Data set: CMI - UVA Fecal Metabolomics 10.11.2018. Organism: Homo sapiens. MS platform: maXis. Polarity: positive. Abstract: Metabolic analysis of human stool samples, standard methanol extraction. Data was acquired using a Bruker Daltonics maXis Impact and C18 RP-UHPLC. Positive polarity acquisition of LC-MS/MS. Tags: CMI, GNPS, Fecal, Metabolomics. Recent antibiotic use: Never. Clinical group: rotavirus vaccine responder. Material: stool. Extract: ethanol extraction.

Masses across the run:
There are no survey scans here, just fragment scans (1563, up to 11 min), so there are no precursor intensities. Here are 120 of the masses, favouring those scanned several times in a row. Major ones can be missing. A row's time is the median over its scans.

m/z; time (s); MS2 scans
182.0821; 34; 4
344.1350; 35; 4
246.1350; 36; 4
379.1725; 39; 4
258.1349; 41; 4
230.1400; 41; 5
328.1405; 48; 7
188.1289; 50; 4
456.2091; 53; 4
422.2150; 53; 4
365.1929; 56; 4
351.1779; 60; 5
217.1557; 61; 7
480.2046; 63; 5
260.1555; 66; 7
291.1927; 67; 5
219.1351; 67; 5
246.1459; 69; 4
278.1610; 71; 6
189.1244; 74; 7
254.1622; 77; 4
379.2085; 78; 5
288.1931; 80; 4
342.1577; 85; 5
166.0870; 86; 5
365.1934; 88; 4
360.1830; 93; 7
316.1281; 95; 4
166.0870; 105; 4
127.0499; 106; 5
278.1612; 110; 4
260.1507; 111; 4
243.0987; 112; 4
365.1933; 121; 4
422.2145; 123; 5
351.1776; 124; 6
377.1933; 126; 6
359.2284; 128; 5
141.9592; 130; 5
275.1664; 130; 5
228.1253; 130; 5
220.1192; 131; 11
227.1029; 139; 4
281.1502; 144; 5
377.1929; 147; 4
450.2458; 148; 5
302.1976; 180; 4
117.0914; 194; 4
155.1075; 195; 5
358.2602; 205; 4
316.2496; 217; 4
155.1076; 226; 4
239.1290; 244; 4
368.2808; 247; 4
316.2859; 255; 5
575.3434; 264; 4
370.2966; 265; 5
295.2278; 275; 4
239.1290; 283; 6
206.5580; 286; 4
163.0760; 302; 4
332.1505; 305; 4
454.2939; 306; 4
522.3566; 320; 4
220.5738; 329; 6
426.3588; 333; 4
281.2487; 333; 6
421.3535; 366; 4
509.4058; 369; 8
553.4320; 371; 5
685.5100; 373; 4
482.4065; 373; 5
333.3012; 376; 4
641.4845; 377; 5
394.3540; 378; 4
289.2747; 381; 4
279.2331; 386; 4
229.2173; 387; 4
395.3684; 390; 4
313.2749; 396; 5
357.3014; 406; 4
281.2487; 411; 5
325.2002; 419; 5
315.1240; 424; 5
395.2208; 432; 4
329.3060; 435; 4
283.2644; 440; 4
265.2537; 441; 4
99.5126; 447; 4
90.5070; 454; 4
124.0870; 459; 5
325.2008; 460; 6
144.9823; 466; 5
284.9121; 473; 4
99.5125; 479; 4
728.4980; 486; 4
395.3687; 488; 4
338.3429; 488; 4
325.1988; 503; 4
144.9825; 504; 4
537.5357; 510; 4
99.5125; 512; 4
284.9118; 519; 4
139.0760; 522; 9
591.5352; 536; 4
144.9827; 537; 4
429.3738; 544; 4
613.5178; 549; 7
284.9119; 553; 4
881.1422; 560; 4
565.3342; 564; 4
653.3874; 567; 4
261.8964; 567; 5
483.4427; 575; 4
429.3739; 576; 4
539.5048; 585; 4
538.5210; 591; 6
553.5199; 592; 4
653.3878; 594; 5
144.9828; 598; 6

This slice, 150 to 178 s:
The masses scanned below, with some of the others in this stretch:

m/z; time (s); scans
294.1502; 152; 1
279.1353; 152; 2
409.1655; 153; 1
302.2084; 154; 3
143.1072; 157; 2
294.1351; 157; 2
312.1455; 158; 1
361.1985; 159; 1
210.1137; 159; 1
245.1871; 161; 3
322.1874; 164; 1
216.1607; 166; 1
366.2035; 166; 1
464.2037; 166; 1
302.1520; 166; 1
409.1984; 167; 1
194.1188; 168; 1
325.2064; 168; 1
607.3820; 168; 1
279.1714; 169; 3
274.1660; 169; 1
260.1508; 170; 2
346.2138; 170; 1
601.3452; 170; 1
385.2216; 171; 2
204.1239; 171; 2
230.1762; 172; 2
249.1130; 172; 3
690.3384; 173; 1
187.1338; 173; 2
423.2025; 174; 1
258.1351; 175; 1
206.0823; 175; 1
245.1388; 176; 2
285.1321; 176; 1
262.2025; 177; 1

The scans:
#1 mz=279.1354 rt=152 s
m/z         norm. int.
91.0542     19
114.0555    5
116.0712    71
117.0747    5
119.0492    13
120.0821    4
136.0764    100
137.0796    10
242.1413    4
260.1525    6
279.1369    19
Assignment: C14H18N2O4, seen as [M+H]+. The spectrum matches tyrosyl-proline, C(N)(Cc1ccc(O)cc1)C(=O)N1CCCC1C(=O)O (MSI level 2).
Peak assignments: m/z 279.1369 C14H19N2O4+ precursor | m/z 136.0764 C8H10NO+ tyrosine immonium | m/z 120.0821 C8H10N+ phenylalanine immonium | m/z 119.0492 C8H7O+ | m/z 116.0712 C5H10NO2+ (*N1CCCC1C(=O)O) | m/z 114.0555 C5H8NO2+ (*N1CCCC1C(=O)O) | m/z 91.0542 C7H7+ benzyl/tropylium

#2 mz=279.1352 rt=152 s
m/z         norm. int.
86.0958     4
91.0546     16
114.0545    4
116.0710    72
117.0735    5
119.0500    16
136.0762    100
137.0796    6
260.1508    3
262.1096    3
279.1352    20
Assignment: [M+H]+ of tyrosyl-proline (C14H18N2O4); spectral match. C1CC(C(=O)O)N(C(=O)C(N)Cc2ccc(O)cc2)C1.
Peak assignments: m/z 279.1352 C14H19N2O4+ precursor | m/z 262.1096 C14H16NO4+ (loss of NH3) | m/z 136.0762 C8H10NO+ tyrosine immonium | m/z 119.0500 C8H7O+ | m/z 116.0710 C5H10NO2+ (*N1CCCC1C(=O)O) | m/z 114.0545 C5H8NO2+ (*N1CCCC1C(=O)O) | m/z 91.0546 C7H7+ benzyl/tropylium | m/z 86.0958 C5H12N+

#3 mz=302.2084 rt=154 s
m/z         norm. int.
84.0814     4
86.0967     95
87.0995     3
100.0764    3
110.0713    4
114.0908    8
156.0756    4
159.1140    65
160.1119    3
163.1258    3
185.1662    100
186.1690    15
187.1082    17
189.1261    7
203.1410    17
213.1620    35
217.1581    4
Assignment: C14H28N3O4+; most likely C14H27N3O4 as [M+H]+. No structure assigned. Confidence 0.93.
Peak assignments: m/z 203.1410 C9H19N2O3+ (loss of C5H9NO) | m/z 187.1082 C8H15N2O3+ | m/z 185.1662 C10H21N2O+ | m/z 159.1140 C7H15N2O2+ | m/z 114.0908 C6H12NO+ | m/z 110.0713 C5H8N3+ | m/z 86.0967 C5H12N+ | m/z 84.0814 C5H10N+
Ranked candidates for C14H27N3O4 [M+H]+: Ile-Val-Ala, CCC(C)C(N)C(=O)NC(C(=O)NC(C)C(=O)O)C(C)C: 6% | Leu-Val-Ala, CC(C)CC(N)C(=O)NC(C(=O)NC(C)C(=O)O)C(C)C: 4% | none of these: 90%

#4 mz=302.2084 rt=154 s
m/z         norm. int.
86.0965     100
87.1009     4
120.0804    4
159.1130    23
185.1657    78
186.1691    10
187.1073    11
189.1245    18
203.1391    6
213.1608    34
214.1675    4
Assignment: C14H28N3O4+; most likely C14H27N3O4 as [M+H]+. No structure assigned. Confidence 0.94.
Peak assignments: m/z 213.1608 C11H21N2O2+ (loss of C3H7NO2) | m/z 203.1391 C9H19N2O3+ (loss of C5H9NO) | m/z 189.1245 C8H17N2O3+ | m/z 187.1073 C8H15N2O3+ | m/z 185.1657 C10H21N2O+ | m/z 159.1130 C7H15N2O2+ | m/z 120.0804 C8H10N+ | m/z 86.0965 C5H12N+

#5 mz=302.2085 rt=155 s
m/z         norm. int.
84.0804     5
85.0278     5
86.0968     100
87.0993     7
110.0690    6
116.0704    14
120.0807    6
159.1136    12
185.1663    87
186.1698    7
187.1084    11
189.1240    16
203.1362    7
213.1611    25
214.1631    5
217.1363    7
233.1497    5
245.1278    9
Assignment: C14H28N3O4+; most likely C14H27N3O4 as [M+H]+. No structure assigned. Confidence 0.93.
Peak assignments: m/z 233.1497 C10H21N2O4+ (loss of C4H7N) | m/z 213.1611 C11H21N2O2+ (loss of C3H7NO2) | m/z 189.1240 C8H17N2O3+ | m/z 187.1084 C8H15N2O3+ | m/z 185.1663 C10H21N2O+ | m/z 159.1136 C7H15N2O2+ | m/z 120.0807 C8H10N+ | m/z 116.0704 C5H10NO2+ | m/z 86.0968 C5H12N+ | m/z 84.0804 C5H10N+
Ranked candidates for C14H27N3O4 [M+H]+: Ile-Val-Ala, CCC(C)C(N)C(=O)NC(C(=O)NC(C)C(=O)O)C(C)C: 6% | Leu-Val-Ala, CC(C)CC(N)C(=O)NC(C(=O)NC(C)C(=O)O)C(C)C: 4% | none of these: 90%

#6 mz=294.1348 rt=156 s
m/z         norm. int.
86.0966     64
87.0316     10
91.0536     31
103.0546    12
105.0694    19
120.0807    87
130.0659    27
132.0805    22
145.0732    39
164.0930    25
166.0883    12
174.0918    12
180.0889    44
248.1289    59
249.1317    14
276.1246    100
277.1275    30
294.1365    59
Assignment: Composition C15H20NO5+; not identified further. Confidence 0.99.
Peak assignments: m/z 294.1365 C15H20NO5+ precursor | m/z 276.1246 C15H18NO4+ (loss of H2O) | m/z 248.1289 C14H18NO3+ (loss of CH2O2) | m/z 174.0918 C11H12NO+ | m/z 164.0930 C6H14NO4+ | m/z 132.0805 C9H10N+ | m/z 130.0659 C9H8N+ | m/z 120.0807 C8H10N+ | m/z 105.0694 C8H9+ | m/z 103.0546 C8H7+ | m/z 91.0536 C7H7+ | m/z 86.0966 C5H12N+

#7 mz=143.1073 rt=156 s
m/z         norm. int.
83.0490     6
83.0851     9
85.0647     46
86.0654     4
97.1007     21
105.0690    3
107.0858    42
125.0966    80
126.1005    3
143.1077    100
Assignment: C8H15O2+; most likely C8H14O2 as [M+H]+. No structure assigned. Confidence 0.80.
Peak assignments: m/z 143.1077 C8H15O2+ precursor | m/z 125.0966 C8H13O+ (loss of H2O) | m/z 107.0858 C8H11+ (loss of 2 H2O) | m/z 97.1007 C7H13+ (loss of CH2O2) | m/z 85.0647 C5H9O+ (loss of C3H6O) | m/z 83.0851 C6H11+ (loss of C2H4O2) | m/z 83.0490 C5H7O+ (loss of C3H8O)

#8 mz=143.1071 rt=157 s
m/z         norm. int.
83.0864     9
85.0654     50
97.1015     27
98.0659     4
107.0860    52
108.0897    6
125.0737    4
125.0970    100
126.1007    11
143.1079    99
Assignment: C8H15O2+; most likely C8H14O2 as [M+H]+. No structure assigned. Confidence 0.78.
Peak assignments: m/z 143.1079 C8H15O2+ precursor | m/z 125.0970 C8H13O+ (loss of H2O) | m/z 107.0860 C8H11+ (loss of 2 H2O) | m/z 97.1015 C7H13+ (loss of CH2O2) | m/z 85.0654 C5H9O+ (loss of C3H6O) | m/z 83.0864 C6H11+ (loss of C2H4O2)

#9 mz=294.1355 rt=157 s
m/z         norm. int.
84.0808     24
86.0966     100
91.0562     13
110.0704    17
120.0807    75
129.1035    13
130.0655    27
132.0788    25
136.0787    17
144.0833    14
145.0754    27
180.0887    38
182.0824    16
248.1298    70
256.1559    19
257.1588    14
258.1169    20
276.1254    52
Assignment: C15H20NO5+; most likely C15H19NO5 as [M+H]+. No structure assigned. Confidence 0.80.
Peak assignments: m/z 276.1254 C15H18NO4+ (loss of H2O) | m/z 248.1298 C14H18NO3+ (loss of CH2O2) | m/z 182.0824 C9H12NO3+ | m/z 130.0655 C9H8N+ | m/z 120.0807 C8H10N+ | m/z 86.0966 C5H12N+ | m/z 84.0808 C5H10N+

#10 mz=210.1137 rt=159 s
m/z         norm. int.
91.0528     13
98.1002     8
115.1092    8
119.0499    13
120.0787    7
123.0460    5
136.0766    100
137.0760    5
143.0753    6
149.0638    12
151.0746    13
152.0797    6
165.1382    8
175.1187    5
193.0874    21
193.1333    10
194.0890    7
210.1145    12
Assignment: Tentatively Tyrosine ethyl ester, CCOC(=O)C(N)Cc1ccc(O)cc1 (C11H15NO3, [M+H]+). The call may need more than this one scan. Confidence 0.53.
Peak assignments: m/z 210.1145 C11H16NO3+ precursor | m/z 193.0874 C11H13O3+ (loss of NH3) | m/z 136.0766 C8H10NO+ (loss of C3H6O2) | m/z 119.0499 C8H7O+ (loss of C3H9NO2)
Ranked candidates for C11H15NO3 [M+H]+: Tyrosine ethyl ester, CCOC(=O)C(N)Cc1ccc(O)cc1: 53% | none of these: 47%

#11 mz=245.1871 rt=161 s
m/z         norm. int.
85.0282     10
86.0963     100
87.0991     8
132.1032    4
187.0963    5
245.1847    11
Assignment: [M+H]+ of C12H24N2O3; a weak lead is Leucylleucine, CC(C)CC(N)C(=O)NC(CC(C)C)C(=O)O or something close to it. Confidence 0.56.
Peak assignments: m/z 245.1847 C12H25N2O3+ precursor | m/z 86.0963 C5H12N+ | m/z 85.0282 C4H5O2+

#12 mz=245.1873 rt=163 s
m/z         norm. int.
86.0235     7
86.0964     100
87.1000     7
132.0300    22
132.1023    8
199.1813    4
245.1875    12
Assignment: Putatively Leucylleucine (C12H24N2O3, [M+H]+): CC(C)CC(N)C(=O)NC(CC(C)C)C(=O)O Could also be H-Leu-Ile-OH (CCC(C)C(NC(=O)C(N)CC(C)C)C(=O)O).
Peak assignments: m/z 245.1875 C12H25N2O3+ precursor | m/z 199.1813 C11H23N2O+ (loss of CH2O2) | m/z 132.1023 C6H14NO2+ | m/z 86.0964 C5H12N+

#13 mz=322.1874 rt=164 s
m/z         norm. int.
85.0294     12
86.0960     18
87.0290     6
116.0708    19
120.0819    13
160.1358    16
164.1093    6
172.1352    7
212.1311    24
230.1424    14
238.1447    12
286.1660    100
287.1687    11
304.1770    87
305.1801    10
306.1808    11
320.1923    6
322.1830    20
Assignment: C14H28NO7+; most likely C14H27NO7 as [M+H]+. No structure assigned. Confidence 0.92.
Peak assignments: m/z 304.1770 C14H26NO6+ (loss of H2O) | m/z 286.1660 C14H24NO5+ (loss of 2 H2O) | m/z 238.1447 C13H20NO3+ | m/z 120.0819 C8H10N+ | m/z 116.0708 C5H10NO2+ | m/z 86.0960 C5H12N+ | m/z 85.0294 C4H5O2+
Ranked candidates for C14H27NO7 [M+H]+: CCOC(=O)C(CC(C)C)NCC(=O)C(O)C(O)C(O)CO (in silico): 10% | none of these: 90%

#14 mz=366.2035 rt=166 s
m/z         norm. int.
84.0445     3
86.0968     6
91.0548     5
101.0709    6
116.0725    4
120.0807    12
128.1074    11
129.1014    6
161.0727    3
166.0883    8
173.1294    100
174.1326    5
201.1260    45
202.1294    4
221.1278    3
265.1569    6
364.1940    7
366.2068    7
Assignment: C18H28N3O5+; most likely C18H27N3O5 as [M+H]+. No structure assigned. Confidence 0.94.
Peak assignments: m/z 366.2068 C18H28N3O5+ precursor | m/z 265.1569 C14H21N2O3+ | m/z 201.1260 C12H15N3+• | m/z 173.1294 C8H17N2O2+ | m/z 128.1074 C7H14NO+ | m/z 120.0807 C8H10N+ | m/z 101.0709 C4H9N2O+ | m/z 91.0548 C7H7+ | m/z 86.0968 C5H12N+
Ranked candidates for C18H27N3O5 [M+H]+: Thr-Val-Phe, CC(C)C(NC(=O)C(N)C(C)O)C(=O)NC(Cc1ccccc1)C(=O)O: 53% | none of these: 47%

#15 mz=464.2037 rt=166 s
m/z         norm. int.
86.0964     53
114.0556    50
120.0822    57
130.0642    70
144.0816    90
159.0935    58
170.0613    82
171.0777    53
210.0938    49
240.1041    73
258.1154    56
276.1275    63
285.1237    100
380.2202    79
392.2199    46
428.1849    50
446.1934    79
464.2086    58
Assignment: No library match. Formula: undetermined. Precursor loses H2O to 446.1934. Fragments with one fitting formula: 144.0816 C10H10N+, 120.0822 C8H10N+, 114.0556 C5H8NO2+, 86.0964 C5H12N+.

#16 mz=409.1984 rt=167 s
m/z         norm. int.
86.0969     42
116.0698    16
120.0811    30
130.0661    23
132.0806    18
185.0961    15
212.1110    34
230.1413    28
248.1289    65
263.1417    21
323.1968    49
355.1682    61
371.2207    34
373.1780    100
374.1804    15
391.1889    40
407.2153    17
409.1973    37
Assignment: C20H29N2O7+; most likely C20H28N2O7 as [M+H]+. No structure assigned. Confidence 0.83. Likely class: Carboxylic acids and derivatives.
Peak assignments: m/z 409.1973 C20H29N2O7+ precursor | m/z 391.1889 C20H27N2O6+ (loss of H2O) | m/z 373.1780 C20H25N2O5+ (loss of 2 H2O) | m/z 355.1682 C20H23N2O4+ (loss of 3 H2O) | m/z 323.1968 C17H27N2O4+ (loss of C3H2O3) | m/z 263.1417 C14H19N2O3+ | m/z 248.1289 C14H18NO3+ | m/z 230.1413 C14H18N2O+• | m/z 185.0961 C13H13O+ | m/z 132.0806 C9H10N+ | m/z 130.0661 C9H8N+ | m/z 120.0811 C8H10N+ | m/z 86.0969 C5H12N+

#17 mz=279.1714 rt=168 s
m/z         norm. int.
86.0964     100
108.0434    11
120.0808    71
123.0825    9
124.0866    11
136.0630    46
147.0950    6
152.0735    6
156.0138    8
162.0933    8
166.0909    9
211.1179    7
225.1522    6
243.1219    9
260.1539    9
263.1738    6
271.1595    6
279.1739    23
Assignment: C15H23N2O3+; most likely C15H22N2O3 as [M+H]+. No structure assigned. Confidence 0.82.
Peak assignments: m/z 279.1739 C15H23N2O3+ precursor | m/z 136.0630 C7H8N2O+• | m/z 120.0808 C8H10N+ | m/z 86.0964 C5H12N+

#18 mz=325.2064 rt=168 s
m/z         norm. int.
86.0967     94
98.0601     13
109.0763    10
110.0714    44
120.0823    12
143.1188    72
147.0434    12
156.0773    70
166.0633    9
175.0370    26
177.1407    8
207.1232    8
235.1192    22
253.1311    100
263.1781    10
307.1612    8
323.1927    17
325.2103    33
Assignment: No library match. Formula: undetermined. Fragments with one fitting formula: 143.1188 C7H15N2O+, 110.0714 C5H8N3+, 109.0763 C6H9N2+, 86.0967 C5H12N+.

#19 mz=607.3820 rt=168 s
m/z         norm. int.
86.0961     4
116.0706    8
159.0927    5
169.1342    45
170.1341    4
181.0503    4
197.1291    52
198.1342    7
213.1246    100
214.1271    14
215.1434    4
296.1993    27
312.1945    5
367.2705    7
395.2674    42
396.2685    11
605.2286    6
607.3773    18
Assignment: [M+H]+ of C30H50N6O7; a weak lead is CC(C)C(NC(=O)C1CCCN1)C(=O)NC(C(=O)NC(C(=O)N1CCCC1C(=O)N1CCCC1C(=O)O)C(C)C)C(C)C or something close to it. Confidence 0.61.
Peak assignments: m/z 607.3773 C30H51N6O7+ precursor | m/z 395.2674 C20H35N4O4+ | m/z 215.1434 C15H19O+ | m/z 213.1246 C10H17N2O3+ | m/z 197.1291 C10H17N2O2+ | m/z 169.1342 C9H17N2O+ | m/z 159.0927 C10H11N2+ | m/z 116.0706 C5H10NO2+ | m/z 86.0961 C5H12N+

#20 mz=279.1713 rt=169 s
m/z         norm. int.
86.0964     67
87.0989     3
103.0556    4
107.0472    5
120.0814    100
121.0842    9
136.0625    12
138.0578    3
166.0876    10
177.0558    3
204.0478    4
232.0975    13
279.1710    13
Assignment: Likely H-Ile-Phe, CCC(C)C(N)C(=O)NC(Cc1ccccc1)C(=O)O or a close isomer (C15H22N2O3, [M+H]+). Confidence 0.79.
Peak assignments: m/z 279.1710 C15H23N2O3+ precursor | m/z 166.0876 C9H12NO2+ | m/z 120.0814 C8H10N+ | m/z 103.0556 C8H7+ | m/z 86.0964 C5H12N+

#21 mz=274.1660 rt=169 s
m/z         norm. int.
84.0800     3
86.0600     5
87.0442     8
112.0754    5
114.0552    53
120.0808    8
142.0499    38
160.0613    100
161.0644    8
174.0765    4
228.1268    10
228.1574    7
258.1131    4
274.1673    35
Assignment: C13H24NO5+; most likely C13H23NO5 as [M+H]+. No structure assigned. Confidence 0.96. Likely class: Carboxylic acids and derivatives.
Peak assignments: m/z 274.1673 C13H24NO5+ precursor | m/z 174.0765 C7H12NO4+ | m/z 160.0613 C6H10NO4+ | m/z 142.0499 C6H8NO3+ | m/z 120.0808 C8H10N+ | m/z 114.0552 C5H8NO2+ | m/z 112.0754 C6H10NO+ | m/z 87.0442 C4H7O2+ | m/z 86.0600 C4H8NO+
Ranked candidates for C13H23NO5 [M+H]+: CCCCCC(=O)CC(NCCCC(=O)O)C(=O)O (in silico): 21% | none of these: 79%

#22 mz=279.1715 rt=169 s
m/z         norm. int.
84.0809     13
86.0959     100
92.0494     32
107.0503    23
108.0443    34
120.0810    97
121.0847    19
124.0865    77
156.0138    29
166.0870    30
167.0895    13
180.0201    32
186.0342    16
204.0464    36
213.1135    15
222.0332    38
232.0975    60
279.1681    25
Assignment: [M+H]+ of C15H22N2O3; a weak lead is H-Ile-Phe, CCC(C)C(N)C(=O)NC(Cc1ccccc1)C(=O)O or something close to it. Confidence 0.52.
Peak assignments: m/z 279.1681 C15H23N2O3+ precursor | m/z 166.0870 C9H12NO2+ | m/z 120.0810 C8H10N+ | m/z 108.0443 C6H6NO+ | m/z 107.0503 C7H7O+ | m/z 92.0494 C6H6N+ | m/z 86.0959 C5H12N+ | m/z 84.0809 C5H10N+
Ranked candidates for C15H22N2O3 [M+H]+: H-Ile-Phe, CCC(C)C(N)C(=O)NC(Cc1ccccc1)C(=O)O: 25% | H-Leu-Phe-OH, CC(C)CC(N)C(=O)NC(Cc1ccccc1)C(=O)O: 7% | none of these: 68%

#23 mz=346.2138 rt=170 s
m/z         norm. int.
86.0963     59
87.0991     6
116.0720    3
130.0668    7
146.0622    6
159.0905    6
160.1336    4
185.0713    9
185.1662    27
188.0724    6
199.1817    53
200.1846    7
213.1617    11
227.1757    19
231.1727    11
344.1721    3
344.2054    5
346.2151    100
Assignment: C19H28N3O3+; most likely C19H27N3O3 as [M+H]+. No structure assigned. A better scan would help confirm this. Confidence 0.77.
Peak assignments: m/z 346.2151 C19H28N3O3+ precursor | m/z 231.1727 C11H23N2O3+ | m/z 227.1757 C12H23N2O2+ | m/z 213.1617 C11H21N2O2+ | m/z 199.1817 C11H23N2O+ | m/z 188.0724 C11H10NO2+ | m/z 185.1662 C10H21N2O+ | m/z 185.0713 C11H9N2O+ | m/z 160.1336 C8H18NO2+ | m/z 116.0720 C5H10NO2+ | m/z 86.0963 C5H12N+

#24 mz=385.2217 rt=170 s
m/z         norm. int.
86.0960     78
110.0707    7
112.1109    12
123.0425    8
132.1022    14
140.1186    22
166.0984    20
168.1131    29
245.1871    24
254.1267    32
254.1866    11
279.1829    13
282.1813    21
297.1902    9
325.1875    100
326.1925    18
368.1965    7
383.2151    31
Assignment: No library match. Formula candidates: C16H29N6O5+, score 0.24. Fragments with one fitting formula: 168.1131 C8H14N3O+, 86.0960 C5H12N+.

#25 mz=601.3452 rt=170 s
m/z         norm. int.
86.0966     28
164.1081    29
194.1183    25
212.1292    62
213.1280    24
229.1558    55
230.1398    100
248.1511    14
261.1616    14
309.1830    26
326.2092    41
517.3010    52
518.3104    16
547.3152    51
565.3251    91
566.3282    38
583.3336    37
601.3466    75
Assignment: C28H49N4O10+; most likely C28H48N4O10 as [M+H]+. No structure assigned. Confidence 0.91. Likely class: Polypeptides.
Peak assignments: m/z 601.3466 C28H49N4O10+ precursor | m/z 583.3336 C28H47N4O9+ (loss of H2O) | m/z 565.3251 C28H45N4O8+ (loss of 2 H2O) | m/z 547.3152 C28H43N4O7+ (loss of 3 H2O) | m/z 518.3104 C24H44N3O9+ (loss of C4H5NO) | m/z 326.2092 C16H28N3O4+ | m/z 309.1830 C16H25N2O4+ | m/z 261.1616 C15H21N2O2+ | m/z 248.1511 C11H22NO5+ | m/z 230.1398 C11H20NO4+ | m/z 229.1558 C11H21N2O3+ | m/z 213.1280 C15H17O+ | m/z 212.1292 C11H18NO3+ | m/z 194.1183 C11H16NO2+ | m/z 164.1081 C10H14NO+ | m/z 86.0966 C5H12N+

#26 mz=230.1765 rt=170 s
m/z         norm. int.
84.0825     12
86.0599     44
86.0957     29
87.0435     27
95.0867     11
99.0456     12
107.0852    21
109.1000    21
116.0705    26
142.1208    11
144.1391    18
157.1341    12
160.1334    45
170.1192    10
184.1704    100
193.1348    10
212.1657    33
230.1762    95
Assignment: C12H24NO3+; most likely C12H23NO3 as [M+H]+. No structure assigned. Confidence 0.95.
Peak assignments: m/z 230.1762 C12H24NO3+ precursor | m/z 212.1657 C12H22NO2+ (loss of H2O) | m/z 184.1704 C11H22NO+ (loss of CH2O2) | m/z 170.1192 C9H16NO2+ (loss of C3H8O) | m/z 160.1334 C8H18NO2+ (loss of C4H6O) | m/z 144.1391 C8H18NO+ (loss of C4H6O2) | m/z 116.0705 C5H10NO2+ | m/z 107.0852 C8H11+ | m/z 95.0867 C7H11+ | m/z 87.0435 C4H7O2+ | m/z 86.0957 C5H12N+ | m/z 86.0599 C4H8NO+

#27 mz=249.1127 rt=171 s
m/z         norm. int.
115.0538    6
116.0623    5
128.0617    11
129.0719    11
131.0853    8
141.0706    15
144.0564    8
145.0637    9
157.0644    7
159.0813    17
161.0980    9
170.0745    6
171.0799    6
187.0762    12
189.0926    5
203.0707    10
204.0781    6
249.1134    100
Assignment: Composition C14H17O4+; not identified further. Confidence 1.00.
Peak assignments: m/z 249.1134 C14H17O4+ precursor | m/z 204.0781 C12H12O3+• | m/z 203.0707 C12H11O3+ (loss of C2H6O) | m/z 189.0926 C12H13O2+ (loss of C2H4O2) | m/z 187.0762 C12H11O2+ (loss of C2H6O2) | m/z 159.0813 C11H11O+ (loss of C3H6O3) | m/z 157.0644 C11H9O+ (loss of C3H8O3) | m/z 141.0706 C11H9+ | m/z 131.0853 C10H11+ | m/z 128.0617 C10H8+• | m/z 116.0623 C9H8+• | m/z 115.0538 C9H7+

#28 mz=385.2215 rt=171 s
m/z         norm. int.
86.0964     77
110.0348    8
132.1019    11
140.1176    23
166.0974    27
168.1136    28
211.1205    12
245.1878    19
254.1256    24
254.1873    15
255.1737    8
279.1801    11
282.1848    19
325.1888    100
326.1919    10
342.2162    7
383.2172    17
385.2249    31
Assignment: Ion formula probably C16H29N6O5+. Confidence 0.50.
Peak assignments: m/z 385.2249 C16H29N6O5+ precursor | m/z 342.2162 C15H28N5O4+ (loss of HNCO) | m/z 325.1888 C15H25N4O4+ (loss of CH4N2O) | m/z 254.1873 C13H24N3O2+ | m/z 254.1256 C10H16N5O3+ | m/z 245.1878 C12H25N2O3+ | m/z 211.1205 C9H15N4O2+ | m/z 168.1136 C8H14N3O+ | m/z 166.0974 C8H12N3O+ | m/z 140.1176 C7H14N3+ | m/z 132.1019 C6H14NO2+ | m/z 110.0348 C4H4N3O+ | m/z 86.0964 C5H12N+

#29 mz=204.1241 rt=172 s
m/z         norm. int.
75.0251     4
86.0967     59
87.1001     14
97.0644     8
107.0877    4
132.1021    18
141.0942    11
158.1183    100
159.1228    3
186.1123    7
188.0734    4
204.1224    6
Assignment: Composition C9H18NO4+; not identified further. Confidence 1.00.
Peak assignments: m/z 204.1224 C9H18NO4+ precursor | m/z 186.1123 C9H16NO3+ (loss of H2O) | m/z 158.1183 C8H16NO2+ (loss of CH2O2) | m/z 132.1021 C6H14NO2+ (loss of C3H4O2) | m/z 97.0644 C6H9O+ | m/z 86.0967 C5H12N+

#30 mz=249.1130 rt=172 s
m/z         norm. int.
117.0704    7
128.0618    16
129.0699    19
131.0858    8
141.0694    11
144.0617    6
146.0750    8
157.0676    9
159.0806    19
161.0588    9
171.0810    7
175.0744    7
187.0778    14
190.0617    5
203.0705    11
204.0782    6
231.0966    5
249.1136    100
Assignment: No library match. Formula: undetermined. Precursor loses C2H6O to 203.0705, C5H8O4 to 117.0704. Fragments with one fitting formula: 131.0858 C10H11+, 129.0699 C10H9+, 117.0704 C9H9+.

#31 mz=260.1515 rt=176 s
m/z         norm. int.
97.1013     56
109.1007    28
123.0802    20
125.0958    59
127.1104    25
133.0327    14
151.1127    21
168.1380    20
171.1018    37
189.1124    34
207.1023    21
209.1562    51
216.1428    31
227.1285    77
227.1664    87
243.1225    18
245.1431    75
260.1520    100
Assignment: Composition C13H18N5O+; not identified further. A better scan would help confirm this.

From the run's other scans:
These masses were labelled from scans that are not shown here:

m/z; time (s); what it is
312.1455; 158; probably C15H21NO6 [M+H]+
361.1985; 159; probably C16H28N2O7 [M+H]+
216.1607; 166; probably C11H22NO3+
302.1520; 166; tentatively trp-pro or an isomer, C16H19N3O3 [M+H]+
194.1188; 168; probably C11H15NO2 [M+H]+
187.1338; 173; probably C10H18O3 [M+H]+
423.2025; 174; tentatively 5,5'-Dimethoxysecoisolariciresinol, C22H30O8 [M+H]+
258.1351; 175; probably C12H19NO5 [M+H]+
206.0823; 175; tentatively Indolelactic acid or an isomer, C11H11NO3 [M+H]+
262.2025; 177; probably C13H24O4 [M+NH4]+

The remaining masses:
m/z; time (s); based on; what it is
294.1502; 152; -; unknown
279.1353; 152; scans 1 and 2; putatively tyrosyl-proline, C14H18N2O4 [M+H]+
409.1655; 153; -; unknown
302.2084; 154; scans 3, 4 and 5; probably C14H27N3O4 [M+H]+
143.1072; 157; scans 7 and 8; probably C8H14O2 [M+H]+
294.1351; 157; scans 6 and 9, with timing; probably [M+H-H2O]+ of the molecule that gives 312.1455 (C15H21NO6)
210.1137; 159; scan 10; tentatively Tyrosine ethyl ester, C11H15NO3 [M+H]+
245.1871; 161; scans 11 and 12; putatively Leucylleucine or an isomer, C12H24N2O3 [M+H]+
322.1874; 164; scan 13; probably C14H27NO7 [M+H]+
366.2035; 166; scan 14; probably C18H27N3O5 [M+H]+
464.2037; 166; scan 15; unknown
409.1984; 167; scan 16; probably C20H28N2O7 [M+H]+
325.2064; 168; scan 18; unknown
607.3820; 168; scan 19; tentatively CC(C)C(NC(=O)C1CCCN1)C(=O)NC(C(=O)NC(C(=O)N1CCCC1C(=O)N1CCCC1C(=O)O)C(C)C)C(C)C or an isomer, C30H50N6O7 [M+H]+
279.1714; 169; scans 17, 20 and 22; likely H-Ile-Phe or an isomer, C15H22N2O3 [M+H]+
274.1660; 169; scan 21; probably C13H23NO5 [M+H]+
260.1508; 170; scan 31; probably C13H18N5O+
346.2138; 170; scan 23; probably C19H27N3O3 [M+H]+
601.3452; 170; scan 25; probably C28H48N4O10 [M+H]+
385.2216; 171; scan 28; tentatively C16H29N6O5+
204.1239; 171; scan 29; C9H18NO4+
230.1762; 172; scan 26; probably C12H23NO3 [M+H]+
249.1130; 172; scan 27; C14H17O4+
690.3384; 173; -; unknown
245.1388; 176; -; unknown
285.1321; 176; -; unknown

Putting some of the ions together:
- At 158 s, 2 masses probably come from one molecule, C15H21NO6: 312.1455 [M+H]+ and 294.1351 [M+H-H2O]+.